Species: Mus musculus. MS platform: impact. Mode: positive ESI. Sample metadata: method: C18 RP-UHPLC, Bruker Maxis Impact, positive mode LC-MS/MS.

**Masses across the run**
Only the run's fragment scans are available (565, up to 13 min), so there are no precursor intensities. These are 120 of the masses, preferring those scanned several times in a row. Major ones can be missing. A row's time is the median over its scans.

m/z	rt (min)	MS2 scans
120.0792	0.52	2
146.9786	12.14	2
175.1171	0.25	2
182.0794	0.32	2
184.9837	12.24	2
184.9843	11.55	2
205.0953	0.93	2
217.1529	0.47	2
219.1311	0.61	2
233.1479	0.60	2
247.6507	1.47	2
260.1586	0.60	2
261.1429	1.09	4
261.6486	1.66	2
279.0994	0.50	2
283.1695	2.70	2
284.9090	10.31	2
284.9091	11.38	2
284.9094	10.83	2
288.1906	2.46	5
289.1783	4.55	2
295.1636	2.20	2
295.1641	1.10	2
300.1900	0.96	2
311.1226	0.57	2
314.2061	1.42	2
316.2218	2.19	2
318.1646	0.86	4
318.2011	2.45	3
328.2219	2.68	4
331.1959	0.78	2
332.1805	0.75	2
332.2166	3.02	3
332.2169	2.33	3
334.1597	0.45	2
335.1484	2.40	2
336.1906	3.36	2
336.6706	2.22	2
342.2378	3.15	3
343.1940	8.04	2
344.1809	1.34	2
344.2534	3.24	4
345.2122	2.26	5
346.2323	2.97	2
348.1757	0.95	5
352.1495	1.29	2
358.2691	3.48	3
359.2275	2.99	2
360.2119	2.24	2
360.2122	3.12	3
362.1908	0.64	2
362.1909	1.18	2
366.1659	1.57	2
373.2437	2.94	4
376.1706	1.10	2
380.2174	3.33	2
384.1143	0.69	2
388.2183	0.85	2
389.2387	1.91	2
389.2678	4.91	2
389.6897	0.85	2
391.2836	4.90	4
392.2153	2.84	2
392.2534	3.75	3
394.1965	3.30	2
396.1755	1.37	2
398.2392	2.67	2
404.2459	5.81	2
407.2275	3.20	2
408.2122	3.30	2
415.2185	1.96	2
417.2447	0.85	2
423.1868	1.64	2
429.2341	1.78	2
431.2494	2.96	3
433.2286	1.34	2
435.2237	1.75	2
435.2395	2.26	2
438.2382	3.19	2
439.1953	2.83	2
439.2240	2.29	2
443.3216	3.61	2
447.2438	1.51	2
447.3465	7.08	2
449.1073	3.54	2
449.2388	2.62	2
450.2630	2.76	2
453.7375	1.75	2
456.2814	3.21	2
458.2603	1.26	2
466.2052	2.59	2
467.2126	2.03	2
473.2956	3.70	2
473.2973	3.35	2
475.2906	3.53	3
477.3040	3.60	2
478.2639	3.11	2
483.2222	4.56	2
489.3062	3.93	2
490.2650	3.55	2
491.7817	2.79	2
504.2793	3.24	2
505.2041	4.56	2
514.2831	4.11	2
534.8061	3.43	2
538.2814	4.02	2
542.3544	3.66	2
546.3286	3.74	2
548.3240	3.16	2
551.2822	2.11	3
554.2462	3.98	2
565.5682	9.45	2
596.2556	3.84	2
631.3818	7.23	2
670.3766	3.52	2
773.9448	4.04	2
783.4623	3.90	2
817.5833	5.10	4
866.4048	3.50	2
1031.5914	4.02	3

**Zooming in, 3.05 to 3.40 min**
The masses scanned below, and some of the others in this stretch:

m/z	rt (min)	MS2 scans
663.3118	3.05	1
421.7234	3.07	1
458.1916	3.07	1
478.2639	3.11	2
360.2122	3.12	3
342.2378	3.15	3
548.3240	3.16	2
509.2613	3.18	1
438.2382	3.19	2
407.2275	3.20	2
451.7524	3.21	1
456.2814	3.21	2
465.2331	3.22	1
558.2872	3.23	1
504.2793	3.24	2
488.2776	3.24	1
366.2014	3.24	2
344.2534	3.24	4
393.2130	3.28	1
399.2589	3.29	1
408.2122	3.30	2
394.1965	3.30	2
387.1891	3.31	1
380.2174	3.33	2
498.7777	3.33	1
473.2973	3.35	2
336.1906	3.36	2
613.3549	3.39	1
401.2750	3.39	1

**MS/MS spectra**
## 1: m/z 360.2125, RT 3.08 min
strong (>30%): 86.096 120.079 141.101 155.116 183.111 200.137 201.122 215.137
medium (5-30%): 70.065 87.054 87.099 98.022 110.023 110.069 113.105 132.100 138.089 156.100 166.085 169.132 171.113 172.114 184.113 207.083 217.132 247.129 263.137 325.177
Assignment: Ion C16H30N3O6+, likely [M+H]+ of C16H29N3O6; structure open. (p = 0.96). Likely class: Polypeptides.
Ranked candidates for C16H29N3O6 [M+H]+: Asp-Leu-Leu, CC(C)CC(NC(=O)C(CC(C)C)NC(=O)C(N)CC(=O)O)C(=O)O (6%); Asp-Ile-Leu, CCC(C)C(NC(=O)C(N)CC(=O)O)C(=O)NC(CC(C)C)C(=O)O (4%); Asp-Ile-Ile, CCC(C)C(NC(=O)C(NC(=O)C(N)CC(=O)O)C(C)CC)C(=O)O (4%); Asp-Leu-Ile, CCC(C)C(NC(=O)C(CC(C)C)NC(=O)C(N)CC(=O)O)C(=O)O (3%); other (83%)
Annotated peaks: 70.065 = C4H8N+; 86.096 = C5H12N+; 87.054 = C3H7N2O+; 98.022 = C4H4NO2+; 110.023 = C5H4NO2+; 110.069 = C5H8N3+; 113.105 = C6H13N2+; 132.100 = C6H14NO2+; 138.089 = C8H12NO+; 141.101 = C7H13N2O+; 155.116 = C8H15N2O+; 156.100 = C8H14NO2+; 166.085 = C9H12NO2+; 169.132 = C9H17N2O+; 171.113 = C8H15N2O2+; 183.111 = C9H15N2O2+; 200.137 = C9H18N3O2+; 201.122 = C9H17N2O3+; 215.137 = C10H19N2O3+; 217.132 = C13H17N2O+; 263.137 = C14H19N2O3+

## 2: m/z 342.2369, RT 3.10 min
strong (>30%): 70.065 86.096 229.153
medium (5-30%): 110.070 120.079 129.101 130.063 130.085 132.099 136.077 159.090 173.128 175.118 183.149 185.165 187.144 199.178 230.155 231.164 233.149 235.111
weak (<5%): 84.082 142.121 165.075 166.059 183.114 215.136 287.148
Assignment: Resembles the [M+H]+ spectrum of Leucylproline (CC(C)CC(N)C(=O)N1CCCC1C(=O)O, m/z 229.1547); the precursor differs by +C6H11NO. Ion C17H32N3O4+, neutral C17H31N3O4. Treat the relationship as a lead only.
Annotated peaks: 70.065 = C4H8N+; 86.096 = C5H12N+; 110.070 = C5H8N3+; 129.101 = C6H13N2O+; 130.085 = C6H12NO2+; 132.099 = C6H14NO2+; 173.128 = C8H17N2O2+; 183.149 = C10H19N2O+; 185.165 = C10H21N2O+; 199.178 = C11H23N2O+; 229.153 = C11H21N2O3+

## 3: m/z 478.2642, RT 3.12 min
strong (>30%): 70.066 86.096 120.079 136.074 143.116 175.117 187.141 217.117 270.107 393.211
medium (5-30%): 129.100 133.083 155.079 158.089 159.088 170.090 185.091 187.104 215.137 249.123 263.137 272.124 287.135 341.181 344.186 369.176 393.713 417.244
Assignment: Ion C23H36N5O6+, likely [M+H]+ of C23H35N5O6; structure open. A better scan would help confirm this. (p = 0.85).
Ranked candidates for C23H35N5O6 [M+H]+: CC(C)CC(NC(=O)C(CCC(N)=O)NC(=O)C(C)NC(=O)C(N)Cc1ccccc1)C(=O)O (in silico) (11%); other (89%)
Annotated peaks: 70.066 = C4H8N+; 86.096 = C5H12N+; 143.116 = C7H15N2O+; 155.079 = C7H11N2O2+; 170.090 = C7H12N3O2+; 175.117 = C6H15N4O2+; 185.091 = C8H13N2O3+; 187.141 = C9H19N2O2+; 215.137 = C10H19N2O3+; 217.117 = C9H17N2O4+; 263.137 = C14H19N2O3+; 287.135 = C16H19N2O3+; 344.186 = C21H22N5+; 393.211 = C19H29N4O5+ (C4H7NO lost); 417.244 = C22H33N4O4+ (CH3NO2 lost)

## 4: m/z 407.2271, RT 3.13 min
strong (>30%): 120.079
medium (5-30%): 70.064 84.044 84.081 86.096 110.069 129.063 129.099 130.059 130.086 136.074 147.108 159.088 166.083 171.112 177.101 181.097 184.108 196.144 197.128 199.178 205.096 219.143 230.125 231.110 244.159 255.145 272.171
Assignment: Best ion formula, uncertain: C20H31N4O5+. (p = 0.57).
Ranked candidates for C20H30N4O5 [M+H]+: CC(C)CC(NC(=O)C(Cc1ccccc1)NC(=O)CNC(=O)C(C)N)C(=O)O (5%); Phe-Gln-Ile, CCC(C)C(NC(=O)C(CCC(N)=O)NC(=O)C(N)Cc1ccccc1)C(=O)O (5%); Leu-Gln-Phe, CC(C)CC(N)C(=O)NC(CCC(N)=O)C(=O)NC(Cc1ccccc1)C(=O)O (4%); other (86%)
Annotated peaks: 70.064 = C4H8N+; 84.044 = C4H6NO+; 84.081 = C5H10N+; 86.096 = C5H12N+; 110.069 = C5H8N3+; 130.059 = C4H8N3O2+; 130.086 = C6H12NO2+; 171.112 = C8H15N2O2+; 177.101 = C10H13N2O+; 181.097 = C9H13N2O2+; 197.128 = C10H17N2O2+; 199.178 = C11H23N2O+; 205.096 = C11H13N2O2+; 219.143 = C8H19N4O3+; 230.125 = C13H16N3O+; 231.110 = C13H15N2O2+

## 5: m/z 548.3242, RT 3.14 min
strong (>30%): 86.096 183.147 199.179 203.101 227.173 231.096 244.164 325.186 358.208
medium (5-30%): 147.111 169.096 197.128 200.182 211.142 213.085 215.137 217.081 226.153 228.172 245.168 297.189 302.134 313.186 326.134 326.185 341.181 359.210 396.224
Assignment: Low-mass fragments fit 86.096 C5H12N+.

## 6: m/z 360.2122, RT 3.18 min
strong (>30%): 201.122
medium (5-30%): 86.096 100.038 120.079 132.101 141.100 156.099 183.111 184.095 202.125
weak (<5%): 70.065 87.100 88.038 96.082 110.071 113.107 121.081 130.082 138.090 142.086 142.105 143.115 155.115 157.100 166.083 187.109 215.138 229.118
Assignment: Ion C16H30N3O6+, likely [M+H]+ of C16H29N3O6; structure open. (p = 0.97). Likely class: Polypeptides.
Ranked candidates for C16H29N3O6 [M+H]+: Asp-Ile-Ile, CCC(C)C(NC(=O)C(NC(=O)C(N)CC(=O)O)C(C)CC)C(=O)O (11%); Asp-Leu-Ile, CCC(C)C(NC(=O)C(CC(C)C)NC(=O)C(N)CC(=O)O)C(=O)O (8%); Asp-Leu-Leu, CC(C)CC(NC(=O)C(CC(C)C)NC(=O)C(N)CC(=O)O)C(=O)O (7%); Asp-Ile-Leu, CCC(C)C(NC(=O)C(N)CC(=O)O)C(=O)NC(CC(C)C)C(=O)O (7%); other (67%)
Annotated peaks: 86.096 = C5H12N+; 100.038 = C4H6NO2+; 132.101 = C6H14NO2+; 138.090 = C8H12NO+; 141.100 = C7H13N2O+; 156.099 = C8H14NO2+; 183.111 = C9H15N2O2+; 184.095 = C9H14NO3+; 201.122 = C9H17N2O3+

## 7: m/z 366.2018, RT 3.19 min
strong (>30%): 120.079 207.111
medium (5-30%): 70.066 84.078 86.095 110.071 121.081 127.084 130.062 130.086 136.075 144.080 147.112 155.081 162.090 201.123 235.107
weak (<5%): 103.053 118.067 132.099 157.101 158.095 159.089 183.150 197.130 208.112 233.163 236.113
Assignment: Ion C18H28N3O5+, likely [M+H]+ of C18H27N3O5; structure open. (p = 0.96). Likely class: Polypeptides.
Ranked candidates for C18H27N3O5 [M+H]+: Ser-Phe-Leu, CC(C)CC(NC(=O)C(Cc1ccccc1)NC(=O)C(N)CO)C(=O)O (23%); Ser-Phe-Ile, CCC(C)C(NC(=O)C(Cc1ccccc1)NC(=O)C(N)CO)C(=O)O (15%); other (62%)
Annotated peaks: 70.066 = C4H8N+; 86.095 = C5H12N+; 110.071 = C5H8N3+; 130.086 = C6H12NO2+; 144.080 = C10H10N+; 147.112 = C6H15N2O2+; 155.081 = C7H11N2O2+; 158.095 = C11H12N+; 159.089 = C10H11N2+; 162.090 = C10H12NO+; 197.130 = C15H17+; 201.123 = C9H17N2O3+; 207.111 = C11H15N2O2+; 235.107 = C12H15N2O3+

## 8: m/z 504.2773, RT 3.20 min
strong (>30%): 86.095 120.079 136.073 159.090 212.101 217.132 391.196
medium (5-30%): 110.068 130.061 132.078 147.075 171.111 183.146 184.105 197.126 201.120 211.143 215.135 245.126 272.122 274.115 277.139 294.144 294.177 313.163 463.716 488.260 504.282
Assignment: Ion C25H38N5O6+, likely [M+H]+ of C25H37N5O6; structure open. A better scan would help confirm this. (p = 0.86).
Annotated peaks: 86.095 = C5H12N+; 130.061 = C4H8N3O2+; 132.078 = C9H10N+; 147.075 = C5H11N2O3+; 159.090 = C10H11N2+; 171.111 = C8H15N2O2+; 184.105 = C8H14N3O2+; 197.126 = C10H17N2O2+; 211.143 = C11H19N2O2+; 212.101 = C9H14N3O3+; 217.132 = C13H17N2O+; 245.126 = C14H17N2O2+; 272.122 = C11H18N3O5+; 274.115 = C14H16N3O3+; 504.282 = precursor

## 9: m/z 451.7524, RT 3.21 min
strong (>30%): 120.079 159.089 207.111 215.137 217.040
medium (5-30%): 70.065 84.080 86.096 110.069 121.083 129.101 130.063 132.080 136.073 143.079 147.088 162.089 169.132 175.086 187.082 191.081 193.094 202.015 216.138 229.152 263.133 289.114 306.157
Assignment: Low-mass fragments fit 132.080 C9H10N+, 86.096 C5H12N+, 84.080 C5H10N+, 70.065 C4H8N+.

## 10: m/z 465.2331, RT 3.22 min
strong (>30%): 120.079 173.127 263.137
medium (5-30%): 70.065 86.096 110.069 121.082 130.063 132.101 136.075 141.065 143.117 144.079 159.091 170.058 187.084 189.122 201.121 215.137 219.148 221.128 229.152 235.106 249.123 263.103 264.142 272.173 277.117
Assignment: Ion C22H33N4O7+, likely [M+H]+ of C22H32N4O7; structure open. A better scan would help confirm this. (p = 0.78).
Annotated peaks: 70.065 = C4H8N+; 86.096 = C5H12N+; 110.069 = C5H8N3+; 130.063 = C9H8N+; 132.101 = C6H14NO2+; 141.065 = C6H9N2O2+; 143.117 = C7H15N2O+; 144.079 = C10H10N+; 159.091 = C10H11N2+; 170.058 = C11H8NO+; 173.127 = C8H17N2O2+; 187.084 = C11H11N2O+; 189.122 = C8H17N2O3+; 201.121 = C9H17N2O3+; 215.137 = C10H19N2O3+; 219.148 = C13H19N2O+; 221.128 = C12H17N2O2+; 229.152 = C11H21N2O3+; 235.106 = C12H15N2O3+; 263.137 = C14H19N2O3+; 272.173 = C16H22N3O+

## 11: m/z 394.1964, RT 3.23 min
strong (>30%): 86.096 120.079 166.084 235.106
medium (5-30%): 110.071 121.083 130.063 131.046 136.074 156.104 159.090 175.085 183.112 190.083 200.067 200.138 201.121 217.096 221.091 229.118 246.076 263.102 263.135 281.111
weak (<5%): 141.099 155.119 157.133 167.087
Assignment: Ion C19H28N3O6+, likely [M+H]+ of C19H27N3O6; structure open. (p = 0.84).
Ranked candidates for C19H27N3O6 [M+H]+: Asp-Phe-Leu, CC(C)CC(NC(=O)C(Cc1ccccc1)NC(=O)C(N)CC(=O)O)C(=O)O (15%); Asp-Phe-Ile, CCC(C)C(NC(=O)C(Cc1ccccc1)NC(=O)C(N)CC(=O)O)C(=O)O (8%); other (77%)
Annotated peaks: 86.096 = C5H12N+; 110.071 = C5H8N3+; 130.063 = C9H8N+; 157.133 = C8H17N2O+; 159.090 = C10H11N2+; 166.084 = C9H12NO2+; 175.085 = C10H11N2O+; 183.112 = C9H15N2O2+; 190.083 = C11H12NO2+; 200.067 = C12H10NO2+; 200.138 = C9H18N3O2+; 201.121 = C9H17N2O3+; 217.096 = C12H13N2O2+; 221.091 = C11H13N2O3+; 229.118 = C10H17N2O4+; 235.106 = C12H15N2O3+; 263.135 = C14H19N2O3+; 281.111 = C13H17N2O5+

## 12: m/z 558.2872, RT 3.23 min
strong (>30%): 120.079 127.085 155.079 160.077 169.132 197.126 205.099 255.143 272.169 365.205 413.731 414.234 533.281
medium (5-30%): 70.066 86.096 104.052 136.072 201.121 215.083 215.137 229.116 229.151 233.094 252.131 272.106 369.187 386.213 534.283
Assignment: Best ion formula, uncertain: C22H49KNO12+. This ion alone may not settle the call.

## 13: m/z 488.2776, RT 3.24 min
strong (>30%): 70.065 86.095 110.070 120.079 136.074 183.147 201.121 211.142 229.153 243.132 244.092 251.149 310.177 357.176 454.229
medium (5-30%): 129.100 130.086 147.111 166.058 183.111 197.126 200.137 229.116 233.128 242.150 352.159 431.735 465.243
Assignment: Low-mass fragments fit 86.095 C5H12N+, 70.065 C4H8N+.

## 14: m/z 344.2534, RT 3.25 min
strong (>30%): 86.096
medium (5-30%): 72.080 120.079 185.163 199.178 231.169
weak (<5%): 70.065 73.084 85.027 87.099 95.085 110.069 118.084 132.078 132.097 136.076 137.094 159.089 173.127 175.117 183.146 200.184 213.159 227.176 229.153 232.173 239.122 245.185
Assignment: [M+H]+ of C17H33N3O4; a weak lead is Leu-Ile-Val, CCC(C)C(NC(=O)C(N)CC(C)C)C(=O)NC(C(=O)O)C(C)C or something close to it. (p = 0.51).
Annotated peaks: 72.080 = C4H10N+; 86.096 = C5H12N+; 185.163 = C10H21N2O+; 199.178 = C11H23N2O+; 231.169 = C11H23N2O3+; 245.185 = C12H25N2O3+ (C5H9NO lost)

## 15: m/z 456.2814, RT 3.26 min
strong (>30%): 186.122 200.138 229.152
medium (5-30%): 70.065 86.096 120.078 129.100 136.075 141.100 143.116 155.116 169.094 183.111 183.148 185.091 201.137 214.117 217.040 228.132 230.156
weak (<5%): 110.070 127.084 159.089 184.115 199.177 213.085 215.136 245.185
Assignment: Ion C21H38N5O6+, likely [M+H]+ of C21H37N5O6; structure open. (p = 0.88).
Annotated peaks: 70.065 = C4H8N+; 86.096 = C5H12N+; 110.070 = C5H8N3+; 129.100 = C6H13N2O+; 141.100 = C7H13N2O+; 143.116 = C7H15N2O+; 155.116 = C8H15N2O+; 169.094 = C8H13N2O2+; 183.111 = C9H15N2O2+; 183.148 = C10H19N2O+; 185.091 = C8H13N2O3+; 186.122 = C8H16N3O2+; 200.138 = C9H18N3O2+; 201.137 = C13H17N2+; 213.085 = C9H13N2O4+; 214.117 = C9H16N3O3+; 228.132 = C10H18N3O3+; 229.152 = C11H21N2O3+

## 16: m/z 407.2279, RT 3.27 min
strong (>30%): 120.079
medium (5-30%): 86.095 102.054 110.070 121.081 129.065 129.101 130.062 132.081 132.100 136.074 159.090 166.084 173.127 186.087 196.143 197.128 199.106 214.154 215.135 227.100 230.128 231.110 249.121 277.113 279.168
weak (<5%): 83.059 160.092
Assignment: [M+H]+ of C20H30N4O5; a weak lead is Gln-Leu-Phe, CC(C)CC(NC(=O)C(N)CCC(N)=O)C(=O)NC(Cc1ccccc1)C(=O)O or something close to it. (p = 0.52). Likely class: Polypeptides.
Annotated peaks: 83.059 = C4H7N2+; 86.095 = C5H12N+; 102.054 = C4H8NO2+; 110.070 = C5H8N3+; 129.065 = C5H9N2O2+; 129.101 = C6H13N2O+; 132.081 = C9H10N+; 132.100 = C6H14NO2+; 159.090 = C10H11N2+; 166.084 = C9H12NO2+; 173.127 = C8H17N2O2+; 196.143 = C10H18N3O+; 197.128 = C10H17N2O2+; 199.106 = C9H15N2O3+; 215.135 = C10H19N2O3+; 227.100 = C10H15N2O4+; 230.128 = C13H16N3O+; 231.110 = C13H15N2O2+; 249.121 = C13H17N2O3+; 277.113 = C14H17N2O4+; 279.168 = C15H23N2O3+

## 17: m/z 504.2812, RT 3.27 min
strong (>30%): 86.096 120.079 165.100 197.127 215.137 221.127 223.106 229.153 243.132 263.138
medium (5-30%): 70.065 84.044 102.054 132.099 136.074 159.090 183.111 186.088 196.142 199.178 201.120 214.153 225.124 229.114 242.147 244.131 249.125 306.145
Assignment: Ion C25H38N5O6+, likely [M+H]+ of C25H37N5O6; structure open. A better scan would help confirm this. (p = 0.93).
Annotated peaks: 70.065 = C4H8N+; 84.044 = C4H6NO+; 86.096 = C5H12N+; 102.054 = C4H8NO2+; 159.090 = C10H11N2+; 165.100 = C9H13N2O+; 183.111 = C9H15N2O2+; 196.142 = C10H18N3O+; 197.127 = C10H17N2O2+; 199.178 = C11H23N2O+; 214.153 = C10H20N3O2+; 215.137 = C10H19N2O3+; 221.127 = C12H17N2O2+; 223.106 = C11H15N2O3+; 229.114 = C5H17N4O6+; 229.153 = C11H21N2O3+; 242.147 = C11H20N3O3+; 243.132 = C11H19N2O4+; 244.131 = C15H18NO2+; 249.125 = C18H17O+; 306.145 = C15H20N3O4+

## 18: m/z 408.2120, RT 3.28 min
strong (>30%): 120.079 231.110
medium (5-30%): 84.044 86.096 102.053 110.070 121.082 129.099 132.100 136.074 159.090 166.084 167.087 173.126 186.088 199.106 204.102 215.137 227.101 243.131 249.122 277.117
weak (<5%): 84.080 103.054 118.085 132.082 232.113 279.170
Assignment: Ion C20H30N3O6+, likely [M+H]+ of C20H29N3O6; structure open. (p = 0.98). Likely class: Polypeptides.
Ranked candidates for C20H29N3O6 [M+H]+: Glu-Phe-Leu, CC(C)CC(NC(=O)C(Cc1ccccc1)NC(=O)C(N)CCC(=O)O)C(=O)O (46%); Glu-Phe-Ile, CCC(C)C(NC(=O)C(Cc1ccccc1)NC(=O)C(N)CCC(=O)O)C(=O)O (13%); other (41%)
Annotated peaks: 84.044 = C4H6NO+; 84.080 = C5H10N+; 86.096 = C5H12N+; 102.053 = C4H8NO2+; 110.070 = C5H8N3+; 129.099 = C6H13N2O+; 132.100 = C6H14NO2+; 159.090 = C10H11N2+; 166.084 = C9H12NO2+; 173.126 = C8H17N2O2+; 186.088 = C12H12NO+; 199.106 = C9H15N2O3+; 215.137 = C10H19N2O3+; 227.101 = C10H15N2O4+; 231.110 = C13H15N2O2+; 243.131 = C11H19N2O4+; 249.122 = C13H17N2O3+; 277.117 = C14H17N2O4+

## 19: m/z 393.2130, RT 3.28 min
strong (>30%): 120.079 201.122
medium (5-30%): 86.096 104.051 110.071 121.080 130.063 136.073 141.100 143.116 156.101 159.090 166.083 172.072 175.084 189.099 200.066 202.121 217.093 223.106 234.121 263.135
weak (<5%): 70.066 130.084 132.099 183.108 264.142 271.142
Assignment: [M+H]+ of C19H28N4O5; a weak lead is Leu-Asn-Phe, CC(C)CC(N)C(=O)NC(CC(N)=O)C(=O)NC(Cc1ccccc1)C(=O)O or something close to it. (p = 0.52). Likely class: Polypeptides.
Annotated peaks: 70.066 = C4H8N+; 86.096 = C5H12N+; 110.071 = C5H8N3+; 130.063 = C9H8N+; 141.100 = C7H13N2O+; 143.116 = C7H15N2O+; 156.101 = C8H14NO2+; 159.090 = C10H11N2+; 175.084 = C10H11N2O+; 183.108 = C4H15N4O4+; 189.099 = C11H13N2O+; 201.122 = C9H17N2O3+; 202.121 = C13H16NO+; 217.093 = C12H13N2O2+; 223.106 = C11H15N2O3+; 234.121 = C12H16N3O2+; 263.135 = C14H19N2O3+; 271.142 = C16H19N2O2+

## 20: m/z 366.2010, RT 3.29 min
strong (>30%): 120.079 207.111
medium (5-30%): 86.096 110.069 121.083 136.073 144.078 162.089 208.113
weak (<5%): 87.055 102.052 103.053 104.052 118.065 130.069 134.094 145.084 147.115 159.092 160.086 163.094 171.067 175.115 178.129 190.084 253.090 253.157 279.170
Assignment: Ion C18H28N3O5+, likely [M+H]+ of C18H27N3O5; structure open. (p = 0.99). Likely class: Polypeptides.
Ranked candidates for C18H27N3O5 [M+H]+: Ser-Phe-Leu, CC(C)CC(NC(=O)C(Cc1ccccc1)NC(=O)C(N)CO)C(=O)O (23%); Ser-Phe-Ile, CCC(C)C(NC(=O)C(Cc1ccccc1)NC(=O)C(N)CO)C(=O)O (15%); other (62%)
Annotated peaks: 86.096 = C5H12N+; 110.069 = C5H8N3+; 144.078 = C10H10N+; 162.089 = C10H12NO+; 207.111 = C11H15N2O2+

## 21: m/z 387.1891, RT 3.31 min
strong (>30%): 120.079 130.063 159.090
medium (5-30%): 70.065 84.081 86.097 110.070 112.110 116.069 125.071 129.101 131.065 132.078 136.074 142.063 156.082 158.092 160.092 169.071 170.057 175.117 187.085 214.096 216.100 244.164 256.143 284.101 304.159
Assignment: Low-mass fragments fit 125.071 C6H9N2O+, 116.069 C5H10NO2+, 112.110 C7H14N+, 86.097 C5H12N+, 84.081 C5H10N+, 70.065 C4H8N+.

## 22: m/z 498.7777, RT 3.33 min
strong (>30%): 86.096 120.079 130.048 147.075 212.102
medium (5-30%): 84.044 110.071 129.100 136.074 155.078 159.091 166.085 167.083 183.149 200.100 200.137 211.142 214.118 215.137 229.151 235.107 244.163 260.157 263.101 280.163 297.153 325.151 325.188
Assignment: Low-mass fragments fit 86.096 C5H12N+, 84.044 C4H6NO+.

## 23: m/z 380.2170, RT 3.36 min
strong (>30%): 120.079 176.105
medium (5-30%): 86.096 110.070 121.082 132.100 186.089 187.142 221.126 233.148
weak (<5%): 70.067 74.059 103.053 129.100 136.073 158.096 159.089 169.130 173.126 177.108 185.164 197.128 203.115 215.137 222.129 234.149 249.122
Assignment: [M+H]+ of C19H29N3O5; a weak lead is Phe-Leu-Thr, CC(C)CC(NC(=O)C(N)Cc1ccccc1)C(=O)NC(C(=O)O)C(C)O or something close to it. (p = 0.52).
Annotated peaks: 86.096 = C5H12N+; 110.070 = C5H8N3+; 132.100 = C6H14NO2+; 176.105 = C11H14NO+; 186.089 = C12H12NO+; 187.142 = C9H19N2O2+; 221.126 = C12H17N2O2+; 233.148 = C10H21N2O4+

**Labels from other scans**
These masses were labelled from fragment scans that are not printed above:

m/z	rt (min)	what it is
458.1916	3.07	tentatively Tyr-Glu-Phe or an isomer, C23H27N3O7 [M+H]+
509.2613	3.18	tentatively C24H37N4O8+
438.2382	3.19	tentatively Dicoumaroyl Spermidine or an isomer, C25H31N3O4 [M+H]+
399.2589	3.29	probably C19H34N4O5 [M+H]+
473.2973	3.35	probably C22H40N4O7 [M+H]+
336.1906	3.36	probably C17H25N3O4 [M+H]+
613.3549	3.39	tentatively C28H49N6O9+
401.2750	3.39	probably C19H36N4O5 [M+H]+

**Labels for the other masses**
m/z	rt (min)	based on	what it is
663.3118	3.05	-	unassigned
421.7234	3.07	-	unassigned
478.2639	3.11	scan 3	probably C23H35N5O6 [M+H]+
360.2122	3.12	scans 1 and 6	probably C16H29N3O6 [M+H]+
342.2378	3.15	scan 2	probably C17H31N3O4 [M+H]+
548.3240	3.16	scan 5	unassigned
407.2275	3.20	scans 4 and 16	tentatively Gln-Leu-Phe or an isomer, C20H30N4O5 [M+H]+
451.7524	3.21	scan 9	unassigned
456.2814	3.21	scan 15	probably C21H37N5O6 [M+H]+
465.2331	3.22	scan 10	probably C22H32N4O7 [M+H]+
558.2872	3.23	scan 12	tentatively C22H49KNO12+
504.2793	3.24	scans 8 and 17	probably C25H37N5O6 [M+H]+
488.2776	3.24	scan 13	unassigned
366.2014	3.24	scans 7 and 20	probably C18H27N3O5 [M+H]+
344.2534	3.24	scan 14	tentatively Leu-Ile-Val or an isomer, C17H33N3O4 [M+H]+
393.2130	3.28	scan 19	tentatively Leu-Asn-Phe or an isomer, C19H28N4O5 [M+H]+
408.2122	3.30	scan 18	probably C20H29N3O6 [M+H]+
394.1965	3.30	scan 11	probably C19H27N3O6 [M+H]+
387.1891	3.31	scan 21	unassigned
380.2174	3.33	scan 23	tentatively Phe-Leu-Thr or an isomer, C19H29N3O5 [M+H]+
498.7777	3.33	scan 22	unassigned